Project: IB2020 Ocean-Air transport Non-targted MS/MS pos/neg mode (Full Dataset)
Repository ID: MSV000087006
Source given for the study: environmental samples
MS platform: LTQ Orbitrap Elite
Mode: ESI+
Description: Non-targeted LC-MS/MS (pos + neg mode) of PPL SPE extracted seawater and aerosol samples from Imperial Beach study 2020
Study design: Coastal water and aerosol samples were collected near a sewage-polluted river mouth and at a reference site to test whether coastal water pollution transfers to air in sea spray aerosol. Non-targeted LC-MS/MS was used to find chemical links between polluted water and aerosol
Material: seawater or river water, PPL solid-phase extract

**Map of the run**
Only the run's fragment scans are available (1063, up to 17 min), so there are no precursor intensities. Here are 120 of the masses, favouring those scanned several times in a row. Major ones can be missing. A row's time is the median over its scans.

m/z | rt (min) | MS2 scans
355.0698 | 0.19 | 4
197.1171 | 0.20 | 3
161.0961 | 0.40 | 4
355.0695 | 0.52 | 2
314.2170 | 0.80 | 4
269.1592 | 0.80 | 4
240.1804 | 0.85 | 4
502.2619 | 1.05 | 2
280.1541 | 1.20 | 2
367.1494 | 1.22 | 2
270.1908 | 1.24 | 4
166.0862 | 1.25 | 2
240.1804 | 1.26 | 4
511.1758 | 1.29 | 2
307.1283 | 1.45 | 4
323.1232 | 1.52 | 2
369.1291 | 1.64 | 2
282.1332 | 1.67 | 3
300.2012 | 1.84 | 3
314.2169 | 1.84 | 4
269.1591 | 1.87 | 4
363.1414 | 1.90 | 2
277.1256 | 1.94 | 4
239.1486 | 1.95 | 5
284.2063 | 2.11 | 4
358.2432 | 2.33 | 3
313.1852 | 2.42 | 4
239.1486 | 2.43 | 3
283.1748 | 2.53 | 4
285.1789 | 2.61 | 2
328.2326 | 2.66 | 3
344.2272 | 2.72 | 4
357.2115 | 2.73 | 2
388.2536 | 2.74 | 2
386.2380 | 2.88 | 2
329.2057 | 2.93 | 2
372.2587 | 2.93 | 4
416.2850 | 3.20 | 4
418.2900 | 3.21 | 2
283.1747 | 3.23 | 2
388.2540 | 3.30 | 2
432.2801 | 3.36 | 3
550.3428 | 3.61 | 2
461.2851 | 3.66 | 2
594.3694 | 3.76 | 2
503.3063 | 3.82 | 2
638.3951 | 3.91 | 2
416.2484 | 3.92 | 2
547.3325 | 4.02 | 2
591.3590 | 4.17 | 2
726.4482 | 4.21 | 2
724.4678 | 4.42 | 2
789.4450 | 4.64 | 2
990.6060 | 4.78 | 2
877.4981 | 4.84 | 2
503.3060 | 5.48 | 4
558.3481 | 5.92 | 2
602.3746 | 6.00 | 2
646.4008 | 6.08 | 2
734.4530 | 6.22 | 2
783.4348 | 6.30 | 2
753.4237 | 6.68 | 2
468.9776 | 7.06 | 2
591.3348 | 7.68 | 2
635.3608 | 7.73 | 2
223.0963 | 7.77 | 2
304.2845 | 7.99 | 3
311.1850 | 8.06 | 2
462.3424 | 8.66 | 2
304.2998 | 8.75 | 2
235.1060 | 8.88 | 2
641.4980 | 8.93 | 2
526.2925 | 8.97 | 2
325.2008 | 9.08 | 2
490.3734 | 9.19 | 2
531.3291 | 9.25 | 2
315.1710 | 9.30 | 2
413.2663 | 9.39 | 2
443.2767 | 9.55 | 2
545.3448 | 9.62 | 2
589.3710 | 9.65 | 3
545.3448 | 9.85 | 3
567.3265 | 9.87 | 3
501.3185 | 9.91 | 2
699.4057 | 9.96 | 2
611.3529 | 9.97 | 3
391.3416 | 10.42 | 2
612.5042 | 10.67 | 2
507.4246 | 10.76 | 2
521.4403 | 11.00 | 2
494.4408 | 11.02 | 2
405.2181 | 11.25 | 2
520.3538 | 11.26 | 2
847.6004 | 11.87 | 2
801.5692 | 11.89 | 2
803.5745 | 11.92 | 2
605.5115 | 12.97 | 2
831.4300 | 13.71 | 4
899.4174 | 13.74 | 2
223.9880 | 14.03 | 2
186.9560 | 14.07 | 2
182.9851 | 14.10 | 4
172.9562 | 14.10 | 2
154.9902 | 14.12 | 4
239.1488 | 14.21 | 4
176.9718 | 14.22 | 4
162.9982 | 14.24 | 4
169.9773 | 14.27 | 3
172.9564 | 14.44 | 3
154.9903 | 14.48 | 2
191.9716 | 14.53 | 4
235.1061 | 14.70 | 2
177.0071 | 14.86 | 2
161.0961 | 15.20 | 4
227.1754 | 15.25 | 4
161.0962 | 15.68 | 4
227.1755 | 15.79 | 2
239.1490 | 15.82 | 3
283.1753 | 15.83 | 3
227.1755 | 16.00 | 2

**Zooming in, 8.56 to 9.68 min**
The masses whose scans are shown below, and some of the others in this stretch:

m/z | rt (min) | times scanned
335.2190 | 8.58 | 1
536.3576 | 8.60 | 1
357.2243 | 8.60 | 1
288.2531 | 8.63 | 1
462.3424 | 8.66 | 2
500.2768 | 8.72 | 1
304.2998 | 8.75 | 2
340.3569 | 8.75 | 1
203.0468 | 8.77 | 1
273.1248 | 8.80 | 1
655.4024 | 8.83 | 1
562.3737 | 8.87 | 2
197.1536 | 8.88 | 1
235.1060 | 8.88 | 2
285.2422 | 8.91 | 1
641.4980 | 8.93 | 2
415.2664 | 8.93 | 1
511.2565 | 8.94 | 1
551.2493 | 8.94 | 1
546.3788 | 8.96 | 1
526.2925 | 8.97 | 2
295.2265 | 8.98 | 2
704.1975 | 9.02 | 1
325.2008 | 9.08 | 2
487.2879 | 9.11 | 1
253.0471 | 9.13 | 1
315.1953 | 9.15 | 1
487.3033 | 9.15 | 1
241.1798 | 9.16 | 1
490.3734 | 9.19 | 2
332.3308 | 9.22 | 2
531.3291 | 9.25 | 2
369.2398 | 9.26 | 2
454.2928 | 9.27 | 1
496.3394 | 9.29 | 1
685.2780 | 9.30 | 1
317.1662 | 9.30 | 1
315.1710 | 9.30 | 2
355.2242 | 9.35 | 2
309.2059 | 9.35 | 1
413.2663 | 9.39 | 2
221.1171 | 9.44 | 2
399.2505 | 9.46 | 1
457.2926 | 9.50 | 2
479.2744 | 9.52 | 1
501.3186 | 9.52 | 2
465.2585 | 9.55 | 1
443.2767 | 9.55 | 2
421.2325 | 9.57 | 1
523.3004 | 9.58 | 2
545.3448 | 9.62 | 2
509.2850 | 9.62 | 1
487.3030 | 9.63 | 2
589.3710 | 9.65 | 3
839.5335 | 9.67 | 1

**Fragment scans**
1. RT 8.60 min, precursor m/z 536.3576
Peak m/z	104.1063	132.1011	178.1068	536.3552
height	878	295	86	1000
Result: [M+H]+ of C30H49NO7; a weak lead is LDGCC 20:5, CCC=CCC=CCC=CCC=CCC=CCCCC(=O)OCC(O)COC(OCC[N+](C)(C)C)C(=O)[O-] or something close to it. This scan alone may not settle the call.
Candidates for C30H49NO7 [M+H]+, with the chance of each: LDGCC 20:5, CCC=CCC=CCC=CCC=CCC=CCCCC(=O)OCC(O)COC(OCC[N+](C)(C)C)C(=O)[O-] 0.11; something else 0.89
Peaks: 536.3552 C30H50NO7+ (precursor); 178.1068 C7H16NO4+; 132.1011 C6H14NO2+; 104.1063 C5H14NO+

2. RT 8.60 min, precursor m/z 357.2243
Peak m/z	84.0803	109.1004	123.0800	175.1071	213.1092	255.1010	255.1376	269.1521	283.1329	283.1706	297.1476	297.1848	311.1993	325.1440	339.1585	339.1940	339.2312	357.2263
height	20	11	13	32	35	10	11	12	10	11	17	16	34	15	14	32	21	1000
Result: By mass alone: 123.0800 C8H11O+, 109.1004 C8H13+, 84.0803 C5H10N+. Possible markers: 84.0803 (lysine or pipecolate immonium). Formula: undetermined. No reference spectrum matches.

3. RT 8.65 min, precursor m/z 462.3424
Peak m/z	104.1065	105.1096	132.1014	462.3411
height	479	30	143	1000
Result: [M+H]+ of C24H47NO7; a weak lead is LDGCC 14:0, CCCCCCCCCCCCCC(=O)OCC(O)COC(OCC[N+](C)(C)C)C(=O)[O-] or something close to it.
Peaks: 462.3411 C24H48NO7+ (precursor); 132.1014 C6H14NO2+; 104.1065 C5H14NO+

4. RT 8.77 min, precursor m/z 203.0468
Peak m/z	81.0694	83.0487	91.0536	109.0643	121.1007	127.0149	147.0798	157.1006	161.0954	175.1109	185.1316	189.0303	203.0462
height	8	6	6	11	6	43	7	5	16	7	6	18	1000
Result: Tentative composition C8H12O4P+.
Candidates for C8H11O4P [M+H]+, with the chance of each: dimethyl phenyl phosphate, COP(=O)(OC)Oc1ccccc1 0.47; something else 0.53
Peaks: 203.0462 C8H12O4P+ (precursor); 189.0303 C7H10O4P+ (CH2 lost); 127.0149 C2H8O4P+ (C6H4 lost); 109.0643 C7H9O+ (CH3O3P lost); 91.0536 C7H7+; 83.0487 C5H7O+; 81.0694 C6H9+

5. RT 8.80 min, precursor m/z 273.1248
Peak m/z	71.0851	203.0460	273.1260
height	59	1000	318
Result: Tentative composition C15H22KO2+. This ion alone may not settle the call.
Peaks: 273.1260 C15H22KO2+ (precursor); 203.0460 C10H12KO2+ (C5H10 lost); 71.0851 C5H11+

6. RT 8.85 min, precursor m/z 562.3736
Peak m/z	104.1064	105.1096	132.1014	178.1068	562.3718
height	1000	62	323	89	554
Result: [M+H]+ of C32H51NO7; a weak lead is LDGCC 22:6, CCC=CCC=CCC=CCC=CCC=CCC=CCCC(=O)OCC(O)COC(OCC[N+](C)(C)C)C(=O)[O-] or something close to it.
Peaks: 562.3718 C32H52NO7+ (precursor); 178.1068 C7H16NO4+; 132.1014 C6H14NO2+; 104.1064 C5H14NO+

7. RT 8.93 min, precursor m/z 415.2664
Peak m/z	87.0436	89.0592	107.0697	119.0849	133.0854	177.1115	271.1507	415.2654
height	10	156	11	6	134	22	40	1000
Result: Candidate ion formulas, none certain: C20H40NaO7+, score 0.54. The first would be C20H40O7 as [M+Na]+. Assuming C20H40NaO7+: assigned product ions: 271.1507 C12H24NaO5+, 177.1115 C8H17O4+, 119.0849 C9H11+, 107.0697 C4H11O3+, 89.0592 C4H9O2+, 87.0436 C4H7O2+. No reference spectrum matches.

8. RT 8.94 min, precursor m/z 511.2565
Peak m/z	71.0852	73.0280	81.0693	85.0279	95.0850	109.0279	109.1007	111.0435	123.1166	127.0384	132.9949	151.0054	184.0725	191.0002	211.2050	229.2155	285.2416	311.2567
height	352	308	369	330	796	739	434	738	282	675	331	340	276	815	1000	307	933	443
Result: A weak lead: SQMG 14:0, C23H44O11S, [M+H-H2O]+.
Peaks: 311.2567 C19H35O3+; 285.2416 C17H33O3+; 229.2155 C14H29O2+; 211.2050 C14H27O+; 191.0002 C6H7O5S+; 151.0054 C4H7O4S+; 132.9949 C4H5O3S+; 127.0384 C6H7O3+; 123.1166 C9H15+; 111.0435 C6H7O2+; 109.1007 C8H13+; 109.0279 C6H5O2+; 95.0850 C7H11+; 85.0279 C4H5O2+; 81.0693 C6H9+; 73.0280 C3H5O2+; 71.0852 C5H11+

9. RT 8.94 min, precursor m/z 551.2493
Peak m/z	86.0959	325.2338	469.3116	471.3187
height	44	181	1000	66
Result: Tentative composition C23H44NaO11S+. Some main peaks are unassigned, so the spectrum may be mixed.

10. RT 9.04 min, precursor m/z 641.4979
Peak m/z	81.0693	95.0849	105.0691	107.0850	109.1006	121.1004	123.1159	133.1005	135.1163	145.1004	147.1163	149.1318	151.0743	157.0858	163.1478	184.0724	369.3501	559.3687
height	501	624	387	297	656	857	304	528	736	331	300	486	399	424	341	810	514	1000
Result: By mass alone: 163.1478 C12H19+, 157.0858 C8H13O3+, 149.1318 C11H17+, 147.1163 C11H15+, 145.1004 C11H13+, 135.1163 C10H15+, 123.1159 C9H15+, 121.1004 C9H13+, 109.1006 C8H13+, 107.0850 C8H11+, 105.0691 C8H9+, 95.0849 C7H11+, 81.0693 C6H9+. Formula: undetermined. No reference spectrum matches.

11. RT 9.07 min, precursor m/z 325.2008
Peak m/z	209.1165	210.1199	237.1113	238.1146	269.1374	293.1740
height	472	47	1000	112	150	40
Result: C18H29O5+; most likely C18H28O5 as [M+H]+. No structure assigned.
Peaks: 293.1740 C17H25O4+ (CH4O lost); 269.1374 C14H21O5+ (C4H8 lost); 237.1113 C13H17O4+ (C5H12O lost); 209.1165 C12H17O3+

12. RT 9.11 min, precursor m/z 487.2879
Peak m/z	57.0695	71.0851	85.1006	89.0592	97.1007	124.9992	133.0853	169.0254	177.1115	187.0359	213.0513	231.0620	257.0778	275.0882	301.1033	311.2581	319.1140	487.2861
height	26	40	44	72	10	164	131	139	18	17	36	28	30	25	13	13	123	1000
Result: By mass alone: 97.1007 C7H13+, 89.0592 C4H9O2+, 85.1006 C6H13+, 71.0851 C5H11+, 57.0695 C4H9+. Possible markers: 89.0592 (polyethylene glycol unit). Formula: undetermined. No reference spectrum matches.

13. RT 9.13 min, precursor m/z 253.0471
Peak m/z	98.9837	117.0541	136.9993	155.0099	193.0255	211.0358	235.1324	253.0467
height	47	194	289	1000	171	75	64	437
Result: Neutral losses: C2H4O2 to 193.0255. Candidate ion formulas, none certain: C8H14O7P+, score 0.54; C13H10NaO4+, score 0.12. The first would be C8H13O7P as [M+H]+. Assuming C8H14O7P+: assigned product ions: 211.0358 C6H12O6P+, 193.0255 C6H10O5P+, 155.0099 C3H8O5P+, 136.9993 C3H6O4P+, 117.0541 C5H9O3+, 98.9837 H4O4P+. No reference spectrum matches.

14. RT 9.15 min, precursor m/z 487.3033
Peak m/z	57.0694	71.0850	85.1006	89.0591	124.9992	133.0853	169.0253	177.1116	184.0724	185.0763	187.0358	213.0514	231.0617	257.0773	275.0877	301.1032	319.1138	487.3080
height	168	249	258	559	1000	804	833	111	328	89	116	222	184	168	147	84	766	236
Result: By mass alone: 89.0591 C4H9O2+, 85.1006 C6H13+, 71.0850 C5H11+, 57.0694 C4H9+. Possible markers: 89.0591 (polyethylene glycol unit). Candidate ion formulas, none certain: C22H48O9P+, score 0.44; C27H44NaO6+, score 0.13. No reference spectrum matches.

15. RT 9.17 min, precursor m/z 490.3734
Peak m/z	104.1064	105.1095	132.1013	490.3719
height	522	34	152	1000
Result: [M+H]+ of C26H51NO7; probably LDGCC 16:0, CCCCCCCCCCCCCCCC(=O)OCC(O)COC(OCC[N+](C)(C)C)C(=O)[O-] or a near isomer.
Peaks: 490.3719 C26H52NO7+ (precursor); 132.1013 C6H14NO2+; 104.1064 C5H14NO+

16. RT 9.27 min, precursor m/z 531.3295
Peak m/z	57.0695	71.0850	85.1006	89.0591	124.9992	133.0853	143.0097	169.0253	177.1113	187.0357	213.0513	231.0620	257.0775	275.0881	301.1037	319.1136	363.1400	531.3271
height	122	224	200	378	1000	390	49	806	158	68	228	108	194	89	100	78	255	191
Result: C24H52O10P+; most likely C24H51O10P as [M+H]+. No structure assigned. Class: Organic phosphoric acids and derivatives.
Candidates for C24H51O10P [M+H]+, with the chance of each: CCCCCCCCCCCCOCCOCCOCCOCCOCCOCCOP(=O)(O)O (in silico) 0.21; something else 0.79
Peaks: 531.3271 C24H52O10P+ (precursor); 363.1400 C12H28O10P+; 319.1136 C10H24O9P+; 301.1037 C10H22O8P+; 275.0881 C8H20O8P+; 257.0775 C8H18O7P+; 231.0620 C6H16O7P+; 213.0513 C6H14O6P+; 187.0357 C4H12O6P+; 177.1113 C8H17O4+; 169.0253 C4H10O5P+; 143.0097 C2H8O5P+; 124.9992 C2H6O4P+; 89.0591 C4H9O2+; 85.1006 C6H13+; 71.0850 C5H11+; 57.0695 C4H9+

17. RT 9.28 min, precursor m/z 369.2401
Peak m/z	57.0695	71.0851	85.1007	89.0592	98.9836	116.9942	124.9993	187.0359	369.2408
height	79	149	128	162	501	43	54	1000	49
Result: C17H38O6P+; most likely C17H37O6P as [M+H]+. No structure assigned. Class: Organic phosphoric acids and derivatives.
Candidates for C17H37O6P [M+H]+, with the chance of each: 2-(2-tridecoxyethoxy)ethyl dihydrogen phosphate, CCCCCCCCCCCCCOCCOCCOP(=O)(O)O 0.23; 2-[2-(11-methyldodecoxy)ethoxy]ethyl dihydrogen phosphate, CC(C)CCCCCCCCCCOCCOCCOP(=O)(O)O 0.13; something else 0.64
Peaks: 369.2408 C17H38O6P+ (precursor); 187.0359 C4H12O6P+; 124.9993 C2H6O4P+; 98.9836 H4O4P+; 89.0592 C4H9O2+; 85.1007 C6H13+; 71.0851 C5H11+; 57.0695 C4H9+

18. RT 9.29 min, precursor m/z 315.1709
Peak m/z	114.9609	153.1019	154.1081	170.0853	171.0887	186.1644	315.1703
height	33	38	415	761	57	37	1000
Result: By mass alone: 154.1081 C6H12N5+, 153.1019 C8H13N2O+. Formula: undetermined. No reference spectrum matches.

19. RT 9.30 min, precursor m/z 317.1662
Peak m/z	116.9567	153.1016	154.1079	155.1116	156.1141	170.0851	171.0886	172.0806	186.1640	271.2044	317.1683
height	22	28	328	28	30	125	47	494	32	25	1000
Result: By mass alone: 154.1079 C6H12N5+, 153.1016 C8H13N2O+. Formula: undetermined. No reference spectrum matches.

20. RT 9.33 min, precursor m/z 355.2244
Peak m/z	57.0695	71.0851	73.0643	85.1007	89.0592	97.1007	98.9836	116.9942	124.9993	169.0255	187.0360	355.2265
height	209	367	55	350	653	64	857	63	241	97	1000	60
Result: C16H36O6P+; most likely C16H35O6P as [M+H]+. No structure assigned.
Candidates for C16H35O6P [M+H]+, with the chance of each: 2-(2-dodecoxyethoxy)ethyl dihydrogen phosphate, CCCCCCCCCCCCOCCOCCOP(=O)(O)O 0.46; something else 0.54
Peaks: 355.2265 C16H36O6P+ (precursor); 187.0360 C4H12O6P+; 169.0255 C4H10O5P+; 124.9993 C2H6O4P+; 98.9836 H4O4P+; 97.1007 C7H13+; 89.0592 C4H9O2+; 85.1007 C6H13+; 73.0643 C4H9O+; 71.0851 C5H11+; 57.0695 C4H9+

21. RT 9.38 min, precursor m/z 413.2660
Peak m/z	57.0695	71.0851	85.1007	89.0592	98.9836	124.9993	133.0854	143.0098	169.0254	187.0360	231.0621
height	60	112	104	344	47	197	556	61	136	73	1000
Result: [M+H]+ of C19H41O7P; a weak lead is 2-[2-(2-tridecoxyethoxy)ethoxy]ethyl dihydrogen phosphate, CCCCCCCCCCCCCOCCOCCOCCOP(=O)(O)O or something close to it. Class: Organic phosphoric acids and derivatives.
Candidates for C19H41O7P [M+H]+, with the chance of each: 2-[2-(2-tridecoxyethoxy)ethoxy]ethyl dihydrogen phosphate, CCCCCCCCCCCCCOCCOCCOCCOP(=O)(O)O 0.37; CC(C)CCCCCCCCCCOCCOCCOCCOP(=O)(O)O 0.23; CCCCCCCCCCCCCOP(=O)(O)OCCOCCOCCO 0.03; something else 0.37
Peaks: 231.0621 C6H16O7P+; 187.0360 C4H12O6P+; 169.0254 C4H10O5P+; 143.0098 C2H8O5P+; 124.9993 C2H6O4P+; 98.9836 H4O4P+; 89.0592 C4H9O2+; 85.1007 C6H13+; 71.0851 C5H11+; 57.0695 C4H9+

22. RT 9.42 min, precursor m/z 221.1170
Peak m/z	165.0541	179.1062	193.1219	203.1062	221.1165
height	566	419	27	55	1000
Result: Ion formula C13H17O3+; adduct and structure open.
Peaks: 221.1165 C13H17O3+ (precursor); 203.1062 C13H15O2+ (H2O lost); 193.1219 C12H17O2+ (CO lost); 179.1062 C11H15O2+ (C2H2O lost); 165.0541 C9H9O3+ (C4H8 lost)

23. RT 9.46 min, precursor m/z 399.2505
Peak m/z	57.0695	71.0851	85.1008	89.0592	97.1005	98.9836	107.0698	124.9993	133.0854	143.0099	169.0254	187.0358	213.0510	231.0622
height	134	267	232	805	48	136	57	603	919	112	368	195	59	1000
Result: [M+H]+ of C18H39O7P; a weak lead is 2-[2-(2-dodecoxyethoxy)ethoxy]ethyl dihydrogen phosphate, CCCCCCCCCCCCOCCOCCOCCOP(=O)(O)O or something close to it. Class: Organic phosphoric acids and derivatives.
Candidates for C18H39O7P [M+H]+, with the chance of each: 2-[2-(2-dodecoxyethoxy)ethoxy]ethyl dihydrogen phosphate, CCCCCCCCCCCCOCCOCCOCCOP(=O)(O)O 0.39; something else 0.61
Peaks: 231.0622 C6H16O7P+; 213.0510 C6H14O6P+; 187.0358 C4H12O6P+; 169.0254 C4H10O5P+; 143.0099 C2H8O5P+; 124.9993 C2H6O4P+; 107.0698 C4H11O3+; 98.9836 H4O4P+; 97.1005 C7H13+; 89.0592 C4H9O2+; 85.1008 C6H13+; 71.0851 C5H11+; 57.0695 C4H9+

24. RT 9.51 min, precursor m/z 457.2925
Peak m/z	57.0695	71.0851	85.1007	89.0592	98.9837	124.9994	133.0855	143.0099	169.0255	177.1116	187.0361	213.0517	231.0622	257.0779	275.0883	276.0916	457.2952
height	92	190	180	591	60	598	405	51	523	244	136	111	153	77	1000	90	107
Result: [M+H]+ of C21H45O8P; a weak lead is CCCCCCCCCCCCCOCCOCCOCCOCCOP(=O)(O)O or something close to it. Class: Organic phosphoric acids and derivatives.
Candidates for C21H45O8P [M+H]+, with the chance of each: CCCCCCCCCCCCCOCCOCCOCCOCCOP(=O)(O)O 0.32; CC(C)CCCCCCCCCCOCCOCCOCCOCCOP(=O)(O)O (in silico) 0.03; something else 0.65
Peaks: 457.2952 C21H46O8P+ (precursor); 275.0883 C8H20O8P+; 257.0779 C8H18O7P+; 231.0622 C6H16O7P+; 213.0517 C6H14O6P+; 187.0361 C4H12O6P+; 177.1116 C8H17O4+; 169.0255 C4H10O5P+; 143.0099 C2H8O5P+; 124.9994 C2H6O4P+; 98.9837 H4O4P+; 89.0592 C4H9O2+; 85.1007 C6H13+; 71.0851 C5H11+; 57.0695 C4H9+

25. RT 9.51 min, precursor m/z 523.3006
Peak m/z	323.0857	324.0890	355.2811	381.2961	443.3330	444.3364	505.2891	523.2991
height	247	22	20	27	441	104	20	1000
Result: C23H49NaO9P+; most likely C23H49O9P as [M+Na]+. No structure assigned. Class: Organic phosphoric acids and derivatives.
Candidates for C23H49O9P [M+Na]+, with the chance of each: CCCCCCCCCCCCCOCCOCCOCCOCCOCCOP(=O)(O)O 0.32; CC(C)CCCCCCCCCCOCCOCCOCCOCCOCCOP(=O)(O)O (in silico) 0.05; something else 0.63
Peaks: 523.2991 C23H49NaO9P+ (precursor); 505.2891 C23H47NaO8P+ (H2O lost); 443.3330 C23H48NaO6+ (HPO3 lost); 381.2961 C21H42NaO4+; 355.2811 C19H40NaO4+; 323.0857 C10H21NaO8P+

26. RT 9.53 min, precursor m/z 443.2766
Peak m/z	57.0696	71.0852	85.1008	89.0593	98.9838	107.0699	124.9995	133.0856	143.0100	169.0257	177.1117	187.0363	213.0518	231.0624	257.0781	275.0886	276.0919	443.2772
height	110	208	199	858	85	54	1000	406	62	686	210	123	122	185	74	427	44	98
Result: [M+H]+ of C20H43O8P; a weak lead is CCCCCCCCCCCCOCCOCCOCCOCCOP(=O)(O)O or something close to it. Class: Organic phosphoric acids and derivatives.
Peaks: 443.2772 C20H44O8P+ (precursor); 275.0886 C8H20O8P+; 257.0781 C8H18O7P+; 231.0624 C6H16O7P+; 213.0518 C6H14O6P+; 187.0363 C4H12O6P+; 177.1117 C8H17O4+; 169.0257 C4H10O5P+; 143.0100 C2H8O5P+; 124.9995 C2H6O4P+; 107.0699 C4H11O3+; 98.9838 H4O4P+; 89.0593 C4H9O2+; 85.1008 C6H13+; 71.0852 C5H11+; 57.0696 C4H9+

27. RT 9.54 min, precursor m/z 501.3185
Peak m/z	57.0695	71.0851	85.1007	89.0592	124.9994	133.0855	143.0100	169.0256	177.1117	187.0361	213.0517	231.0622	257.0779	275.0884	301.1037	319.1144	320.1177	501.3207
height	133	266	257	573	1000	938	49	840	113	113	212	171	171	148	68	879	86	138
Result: Comes out with scan 25, and together they fit one molecule, C23H49O9P, as [M+Na]+ there and [M+H]+ here. [M+H]+ of C23H49O9P; a weak lead is CCCCCCCCCCCCCOCCOCCOCCOCCOCCOP(=O)(O)O or something close to it.
Candidates for C23H49O9P [M+H]+, with the chance of each: CCCCCCCCCCCCCOCCOCCOCCOCCOCCOP(=O)(O)O 0.21; something else 0.79
Peaks: 501.3207 C23H50O9P+ (precursor); 319.1144 C10H24O9P+; 301.1037 C10H22O8P+; 275.0884 C8H20O8P+; 257.0779 C8H18O7P+; 231.0622 C6H16O7P+; 213.0517 C6H14O6P+; 187.0361 C4H12O6P+; 177.1117 C8H17O4+; 169.0256 C4H10O5P+; 143.0100 C2H8O5P+; 124.9994 C2H6O4P+; 89.0592 C4H9O2+; 85.1007 C6H13+; 71.0851 C5H11+; 57.0695 C4H9+

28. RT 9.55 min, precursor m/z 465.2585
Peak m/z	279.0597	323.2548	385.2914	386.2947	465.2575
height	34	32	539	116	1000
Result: Appears at about the same time as scan 26, and together they fit one molecule, C20H43O8P, as [M+H]+ there and [M+Na]+ here. [M+Na]+ of C20H43O8P; probably CCCCCCCCCCCCOCCOCCOCCOCCOP(=O)(O)O or a near isomer. Class: Organic phosphoric acids and derivatives.
Peaks: 465.2575 C20H43NaO8P+ (precursor); 385.2914 C20H42NaO5+ (HPO3 lost); 323.2548 C18H36NaO3+; 279.0597 C8H17NaO7P+

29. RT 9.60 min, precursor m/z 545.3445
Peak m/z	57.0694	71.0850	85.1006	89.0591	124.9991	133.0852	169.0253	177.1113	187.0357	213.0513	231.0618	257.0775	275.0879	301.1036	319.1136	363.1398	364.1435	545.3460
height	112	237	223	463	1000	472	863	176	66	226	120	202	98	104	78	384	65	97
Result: [M+H]+ of C25H53O10P; a weak lead is CCCCCCCCCCCCCOCCOCCOCCOCCOCCOCCOP(=O)(O)O or something close to it. Class: Organic phosphoric acids and derivatives.
Candidates for C25H53O10P [M+H]+, with the chance of each: CCCCCCCCCCCCCOCCOCCOCCOCCOCCOCCOP(=O)(O)O 0.18; CC(C)CCCCCCCCCCOCCOCCOCCOCCOCCOCCOP(=O)(O)O 0.08; something else 0.74
Peaks: 545.3460 C25H54O10P+ (precursor); 363.1398 C12H28O10P+; 319.1136 C10H24O9P+; 301.1036 C10H22O8P+; 275.0879 C8H20O8P+; 257.0775 C8H18O7P+; 231.0618 C6H16O7P+; 213.0513 C6H14O6P+; 187.0357 C4H12O6P+; 177.1113 C8H17O4+; 169.0253 C4H10O5P+; 124.9991 C2H6O4P+; 89.0591 C4H9O2+; 85.1006 C6H13+; 71.0850 C5H11+; 57.0694 C4H9+

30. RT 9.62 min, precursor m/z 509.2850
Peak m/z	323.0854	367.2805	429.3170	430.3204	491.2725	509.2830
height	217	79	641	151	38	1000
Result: [M+Na]+ of C22H47O9P; a weak lead is CCCCCCCCCCCCOCCOCCOCCOCCOCCOP(=O)(O)O or something close to it.
Peaks: 509.2830 C22H47NaO9P+ (precursor); 491.2725 C22H45NaO8P+ (H2O lost); 429.3170 C22H46NaO6+ (HPO3 lost); 367.2805 C20H40NaO4+; 323.0854 C10H21NaO8P+

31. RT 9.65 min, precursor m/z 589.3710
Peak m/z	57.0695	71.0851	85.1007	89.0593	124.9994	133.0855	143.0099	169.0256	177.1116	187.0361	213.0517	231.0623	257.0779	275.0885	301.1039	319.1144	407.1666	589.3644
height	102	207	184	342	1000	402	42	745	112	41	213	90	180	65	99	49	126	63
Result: C27H58O11P+; most likely C27H57O11P as [M+H]+. No structure assigned.
Candidates for C27H57O11P [M+H]+, with the chance of each: CCCCCCCCCCCCCOCCOCCOCCOCCOCCOCCOCCOP(=O)(O)O (in silico) 0.06; CC(C)CCCCCCCCCCOCCOCCOCCOCCOCCOCCOCCOP(=O)(O)O (in silico) 0.04; something else 0.90
Peaks: 589.3644 C27H58O11P+ (precursor); 407.1666 C14H32O11P+; 319.1144 C10H24O9P+; 301.1039 C10H22O8P+; 275.0885 C8H20O8P+; 257.0779 C8H18O7P+; 231.0623 C6H16O7P+; 213.0517 C6H14O6P+; 187.0361 C4H12O6P+; 177.1116 C8H17O4+; 169.0256 C4H10O5P+; 143.0099 C2H8O5P+; 124.9994 C2H6O4P+; 89.0593 C4H9O2+; 85.1007 C6H13+; 71.0851 C5H11+; 57.0695 C4H9+

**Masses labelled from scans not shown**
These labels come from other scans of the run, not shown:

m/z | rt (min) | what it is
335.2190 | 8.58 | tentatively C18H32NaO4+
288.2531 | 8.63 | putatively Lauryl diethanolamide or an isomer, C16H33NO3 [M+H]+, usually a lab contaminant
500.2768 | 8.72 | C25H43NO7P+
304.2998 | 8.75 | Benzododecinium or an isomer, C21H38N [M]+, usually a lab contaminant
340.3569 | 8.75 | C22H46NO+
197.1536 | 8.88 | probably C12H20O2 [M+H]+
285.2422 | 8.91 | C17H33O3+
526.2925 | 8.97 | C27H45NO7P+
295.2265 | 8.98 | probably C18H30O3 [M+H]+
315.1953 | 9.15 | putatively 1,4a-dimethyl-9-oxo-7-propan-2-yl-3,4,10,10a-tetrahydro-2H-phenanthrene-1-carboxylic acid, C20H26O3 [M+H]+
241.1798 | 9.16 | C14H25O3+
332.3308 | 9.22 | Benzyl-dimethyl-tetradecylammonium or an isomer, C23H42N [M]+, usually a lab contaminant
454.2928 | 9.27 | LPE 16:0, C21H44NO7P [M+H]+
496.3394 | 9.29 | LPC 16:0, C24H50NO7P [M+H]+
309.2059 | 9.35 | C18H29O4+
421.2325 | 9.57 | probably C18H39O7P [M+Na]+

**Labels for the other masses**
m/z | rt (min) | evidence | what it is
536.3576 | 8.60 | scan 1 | tentatively LDGCC 20:5 or an isomer, C30H49NO7 [M+H]+
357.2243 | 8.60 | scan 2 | unlabelled
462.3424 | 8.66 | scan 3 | tentatively LDGCC 14:0 or an isomer, C24H47NO7 [M+H]+
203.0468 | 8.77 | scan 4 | tentatively C8H12O4P+
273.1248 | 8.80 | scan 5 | tentatively C15H22KO2+
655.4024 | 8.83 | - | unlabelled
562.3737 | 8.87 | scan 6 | tentatively LDGCC 22:6 or an isomer, C32H51NO7 [M+H]+
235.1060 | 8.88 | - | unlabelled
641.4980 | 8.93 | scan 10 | unlabelled
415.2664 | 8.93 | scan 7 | unlabelled
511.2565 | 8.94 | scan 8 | tentatively SQMG 14:0, C23H44O11S [M+H-H2O]+
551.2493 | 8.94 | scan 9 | tentatively C23H44NaO11S+ (the spectrum may be mixed)
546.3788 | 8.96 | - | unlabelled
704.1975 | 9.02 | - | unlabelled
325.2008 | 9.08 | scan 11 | probably C18H28O5 [M+H]+
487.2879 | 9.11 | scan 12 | unlabelled
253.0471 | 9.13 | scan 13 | unlabelled
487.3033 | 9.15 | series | probably an ethoxylated polymer, in a series with steps of C2H4O
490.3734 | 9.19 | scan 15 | likely LDGCC 16:0 or an isomer, C26H51NO7 [M+H]+
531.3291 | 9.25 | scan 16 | probably C24H51O10P [M+H]+, in a PEG-type series, so probably a contaminant
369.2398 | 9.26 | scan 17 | probably C17H37O6P [M+H]+, in a PEG-type series, so probably a contaminant
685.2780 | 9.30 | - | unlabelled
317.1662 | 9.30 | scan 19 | unlabelled
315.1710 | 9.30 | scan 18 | unlabelled
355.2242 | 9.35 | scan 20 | probably C16H35O6P [M+H]+, in a PEG-type series, so probably a contaminant
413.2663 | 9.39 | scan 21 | tentatively 2-[2-(2-tridecoxyethoxy)ethoxy]ethyl dihydrogen phosphate or an isomer, C19H41O7P [M+H]+, usually a lab contaminant
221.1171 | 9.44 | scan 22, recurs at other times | C13H17O3+ (perhaps background, or a peak's tail)
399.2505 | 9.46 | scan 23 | tentatively 2-[2-(2-dodecoxyethoxy)ethoxy]ethyl dihydrogen phosphate or an isomer, C18H39O7P [M+H]+, usually a lab contaminant
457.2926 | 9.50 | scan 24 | tentatively CCCCCCCCCCCCCOCCOCCOCCOCCOP(=O)(O)O or an isomer, C21H45O8P [M+H]+, usually a lab contaminant
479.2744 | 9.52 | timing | probably [M+Na]+ of the molecule that gives 457.2926 (tentatively CCCCCCCCCCCCCOCCOCCOCCOCCOP(=O)(O)O or an isomer), usually a lab contaminant
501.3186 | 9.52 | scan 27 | tentatively CCCCCCCCCCCCCOCCOCCOCCOCCOCCOP(=O)(O)O or an isomer, C23H49O9P [M+H]+, usually a lab contaminant
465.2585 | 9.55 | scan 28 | likely CCCCCCCCCCCCOCCOCCOCCOCCOP(=O)(O)O or an isomer, C20H43O8P [M+Na]+, usually a lab contaminant
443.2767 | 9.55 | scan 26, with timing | probably [M+H]+ of the molecule that gives 465.2585 (likely CCCCCCCCCCCCOCCOCCOCCOCCOP(=O)(O)O or an isomer), usually a lab contaminant
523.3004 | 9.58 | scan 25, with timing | probably [M+Na]+ of the molecule that gives 501.3186 (tentatively CCCCCCCCCCCCCOCCOCCOCCOCCOCCOP(=O)(O)O or an isomer), usually a lab contaminant
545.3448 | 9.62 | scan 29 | tentatively CCCCCCCCCCCCCOCCOCCOCCOCCOCCOCCOP(=O)(O)O or an isomer, C25H53O10P [M+H]+, usually a lab contaminant
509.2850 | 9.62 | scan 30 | tentatively CCCCCCCCCCCCOCCOCCOCCOCCOCCOP(=O)(O)O or an isomer, C22H47O9P [M+Na]+, usually a lab contaminant
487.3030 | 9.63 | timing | probably [M+H]+ of the molecule that gives 509.2850 (tentatively CCCCCCCCCCCCOCCOCCOCCOCCOCCOP(=O)(O)O or an isomer), usually a lab contaminant
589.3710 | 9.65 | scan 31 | probably C27H57O11P [M+H]+, in a PEG-type series, so probably a contaminant
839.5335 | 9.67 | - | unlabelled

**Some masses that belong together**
- At 9.50 min, 2 masses probably come from one molecule, tentatively CCCCCCCCCCCCCOCCOCCOCCOCCOP(=O)(O)O or an isomer (C21H45O8P), usually a lab contaminant: 457.2926 [M+H]+ and 479.2744 [M+Na]+.
- At 9.52 min, 2 masses probably come from one molecule, tentatively CCCCCCCCCCCCCOCCOCCOCCOCCOCCOP(=O)(O)O or an isomer (C23H49O9P), usually a lab contaminant: 501.3186 [M+H]+ and 523.3004 [M+Na]+.
- At 9.55 min, 2 masses probably come from one molecule, likely CCCCCCCCCCCCOCCOCCOCCOCCOP(=O)(O)O or an isomer (C20H43O8P), usually a lab contaminant: 465.2585 [M+Na]+ and 443.2767 [M+H]+.
- At 9.62 min, 2 masses probably come from one molecule, tentatively CCCCCCCCCCCCOCCOCCOCCOCCOCCOP(=O)(O)O or an isomer (C22H47O9P), usually a lab contaminant: 509.2850 [M+Na]+ and 487.3030 [M+H]+.